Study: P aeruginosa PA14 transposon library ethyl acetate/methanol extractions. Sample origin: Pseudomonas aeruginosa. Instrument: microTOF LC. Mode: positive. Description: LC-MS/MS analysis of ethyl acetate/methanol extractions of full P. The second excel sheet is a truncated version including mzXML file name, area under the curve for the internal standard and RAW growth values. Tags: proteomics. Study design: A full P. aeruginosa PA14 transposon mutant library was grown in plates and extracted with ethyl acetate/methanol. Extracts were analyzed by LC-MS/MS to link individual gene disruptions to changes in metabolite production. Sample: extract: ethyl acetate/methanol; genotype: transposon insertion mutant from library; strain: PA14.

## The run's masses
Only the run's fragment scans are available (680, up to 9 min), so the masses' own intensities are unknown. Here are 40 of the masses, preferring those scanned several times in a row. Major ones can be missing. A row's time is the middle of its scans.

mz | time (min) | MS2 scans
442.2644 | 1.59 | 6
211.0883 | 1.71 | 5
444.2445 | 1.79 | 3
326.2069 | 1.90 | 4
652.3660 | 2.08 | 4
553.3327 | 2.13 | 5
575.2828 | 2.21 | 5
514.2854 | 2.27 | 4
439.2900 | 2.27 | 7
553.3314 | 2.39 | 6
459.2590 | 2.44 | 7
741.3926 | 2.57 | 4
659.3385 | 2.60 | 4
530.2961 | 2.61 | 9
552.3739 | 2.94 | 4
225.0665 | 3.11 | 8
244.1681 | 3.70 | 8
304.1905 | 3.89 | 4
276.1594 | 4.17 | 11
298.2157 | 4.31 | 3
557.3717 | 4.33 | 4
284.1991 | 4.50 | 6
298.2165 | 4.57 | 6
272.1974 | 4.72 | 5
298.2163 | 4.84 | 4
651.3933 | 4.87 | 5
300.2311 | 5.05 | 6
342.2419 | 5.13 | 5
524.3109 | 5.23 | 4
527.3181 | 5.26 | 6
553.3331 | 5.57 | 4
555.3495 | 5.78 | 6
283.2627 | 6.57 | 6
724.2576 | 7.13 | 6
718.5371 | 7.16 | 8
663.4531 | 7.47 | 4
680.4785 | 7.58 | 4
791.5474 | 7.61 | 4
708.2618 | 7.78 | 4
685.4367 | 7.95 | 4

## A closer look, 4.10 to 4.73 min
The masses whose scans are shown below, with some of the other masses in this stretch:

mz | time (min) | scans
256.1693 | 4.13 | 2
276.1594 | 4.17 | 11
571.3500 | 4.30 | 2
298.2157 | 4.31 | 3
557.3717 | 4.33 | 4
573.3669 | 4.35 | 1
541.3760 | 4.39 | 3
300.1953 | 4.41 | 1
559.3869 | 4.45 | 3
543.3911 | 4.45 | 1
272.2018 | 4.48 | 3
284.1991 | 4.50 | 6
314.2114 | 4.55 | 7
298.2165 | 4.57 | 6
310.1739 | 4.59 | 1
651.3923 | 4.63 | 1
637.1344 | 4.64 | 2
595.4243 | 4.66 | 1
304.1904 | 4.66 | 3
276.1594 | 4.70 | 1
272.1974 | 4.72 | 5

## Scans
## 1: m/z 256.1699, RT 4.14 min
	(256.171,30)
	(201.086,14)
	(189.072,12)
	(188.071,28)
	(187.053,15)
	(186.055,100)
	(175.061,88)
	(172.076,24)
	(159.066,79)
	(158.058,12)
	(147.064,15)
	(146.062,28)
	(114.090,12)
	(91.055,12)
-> Ion formula probably C17H22NO+. This scan alone may not settle the call. Much of the strong signal is not assigned to this ion.

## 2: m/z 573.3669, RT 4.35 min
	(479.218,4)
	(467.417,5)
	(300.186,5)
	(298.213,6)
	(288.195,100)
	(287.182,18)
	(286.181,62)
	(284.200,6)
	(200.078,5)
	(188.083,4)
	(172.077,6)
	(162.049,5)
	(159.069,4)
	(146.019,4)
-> Ion formula probably C36H49N2O4+. Estimated probability 0.57.
Annotated peaks: 288.195 = C18H26NO2+ | 286.181 = C18H24NO2+ | 284.200 = C19H26NO+ | 172.077 = C11H10NO+

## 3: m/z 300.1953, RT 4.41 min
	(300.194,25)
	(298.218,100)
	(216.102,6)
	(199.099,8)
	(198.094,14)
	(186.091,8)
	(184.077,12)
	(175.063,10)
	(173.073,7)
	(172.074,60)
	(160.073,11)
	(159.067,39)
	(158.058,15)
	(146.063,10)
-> Likely formula C19H25NO2 ([M+H]+, ion C19H26NO2+).

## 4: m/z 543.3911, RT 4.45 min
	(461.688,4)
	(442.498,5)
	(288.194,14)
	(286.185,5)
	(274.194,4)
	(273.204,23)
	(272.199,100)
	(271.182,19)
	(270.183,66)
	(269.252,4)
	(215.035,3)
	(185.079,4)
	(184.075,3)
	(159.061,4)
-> Ion formula probably C36H51N2O2+. Estimated probability 0.82.
Annotated peaks: 288.194 = C18H26NO2+ | 272.199 = C18H26NO+ | 271.182 = C17H23N2O+ | 270.183 = C18H24NO+

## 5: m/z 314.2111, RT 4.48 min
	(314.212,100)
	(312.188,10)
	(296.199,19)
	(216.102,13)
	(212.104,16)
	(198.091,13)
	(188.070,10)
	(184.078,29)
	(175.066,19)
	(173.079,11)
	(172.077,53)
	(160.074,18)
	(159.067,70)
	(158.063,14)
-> Likely formula C20H27NO2 ([M+H]+, ion C20H28NO2+). Estimated probability 0.88. Class: Quinolines and derivatives.
Annotated peaks: 314.212 = C20H28NO2+ (precursor) | 296.199 = C20H26NO+ loss of H2O | 216.102 = C13H14NO2+ loss of C7H14 | 198.091 = C13H12NO+ loss of C7H16O | 188.070 = C11H10NO2+ loss of C9H18 | 172.077 = C11H10NO+ loss of C9H18O | 160.074 = C10H10NO+ loss of C10H18O

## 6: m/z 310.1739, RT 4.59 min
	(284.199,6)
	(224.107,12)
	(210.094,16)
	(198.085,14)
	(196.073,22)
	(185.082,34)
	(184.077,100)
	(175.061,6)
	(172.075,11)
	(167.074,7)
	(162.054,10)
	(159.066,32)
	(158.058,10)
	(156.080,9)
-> Likely calcium adduct ion: CaC18H26N2+. Estimated probability 0.54.

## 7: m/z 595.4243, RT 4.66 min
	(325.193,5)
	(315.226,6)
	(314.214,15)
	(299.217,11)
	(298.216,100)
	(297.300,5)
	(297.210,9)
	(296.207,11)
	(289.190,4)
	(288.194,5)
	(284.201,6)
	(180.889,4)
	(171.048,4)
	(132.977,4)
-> Ion formula probably C40H55N2O2+. Estimated probability 0.81. Class: Quinolines and derivatives.
Annotated peaks: 314.214 = C20H28NO2+ | 298.216 = C20H28NO+ | 289.190 = C17H25N2O2+ | 288.194 = C18H26NO2+ | 284.201 = C19H26NO+

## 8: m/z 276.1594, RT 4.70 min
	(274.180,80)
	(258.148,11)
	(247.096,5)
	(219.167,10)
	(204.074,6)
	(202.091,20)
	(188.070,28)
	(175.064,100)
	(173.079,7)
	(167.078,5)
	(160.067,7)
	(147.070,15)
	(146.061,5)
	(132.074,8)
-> Ion formula probably C16H22NO3+. This scan alone may not settle the call. Estimated probability 0.72.
Annotated peaks: 258.148 = C16H20NO2+ loss of H2O | 188.070 = C11H10NO2+ loss of C5H12O | 146.061 = C9H8NO+ loss of C7H14O2
Chance of each structure: 2-heptyl-1,3-dihydroxyquinolin-4-one, CCCCCCCc1c(O)c(=O)c2ccccc2n1O as [M+H]+, p=0.09 | 1-hydroxy-2-(7-hydroxyheptyl)quinolin-1-ium-4-ol, OCCCCCCCc1cc(O)c2ccccc2[n+]1O as [M+H]+, p=0.07 | 3-hydroxy-2-(7-hydroxyheptyl)-1H-quinolin-4-one, OCCCCCCCc1nc2ccccc2c(O)c1O as [M+H]+ (in silico), p=0.07 | other, p=0.77

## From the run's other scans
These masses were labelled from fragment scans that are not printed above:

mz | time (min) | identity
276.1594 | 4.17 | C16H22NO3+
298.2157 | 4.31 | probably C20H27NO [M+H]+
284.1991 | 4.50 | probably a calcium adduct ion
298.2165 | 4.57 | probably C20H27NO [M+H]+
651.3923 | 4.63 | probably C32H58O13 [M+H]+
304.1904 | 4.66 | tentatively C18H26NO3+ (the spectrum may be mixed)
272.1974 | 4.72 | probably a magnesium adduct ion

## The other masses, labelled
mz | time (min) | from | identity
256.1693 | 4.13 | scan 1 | tentatively C17H22NO+ (the spectrum may be mixed)
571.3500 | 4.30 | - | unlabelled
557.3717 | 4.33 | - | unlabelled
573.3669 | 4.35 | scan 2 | tentatively C36H49N2O4+
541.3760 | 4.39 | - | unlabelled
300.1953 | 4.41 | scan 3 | probably C19H25NO2 [M+H]+
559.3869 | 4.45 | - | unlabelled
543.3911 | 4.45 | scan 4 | tentatively C36H51N2O2+
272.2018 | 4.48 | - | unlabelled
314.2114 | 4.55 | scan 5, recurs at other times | probably C20H27NO2 [M+H]+ (perhaps background, or a peak's tail)
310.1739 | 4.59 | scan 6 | probably a calcium adduct ion
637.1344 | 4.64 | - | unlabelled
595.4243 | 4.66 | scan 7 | tentatively C40H55N2O2+
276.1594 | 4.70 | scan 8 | tentatively C16H22NO3+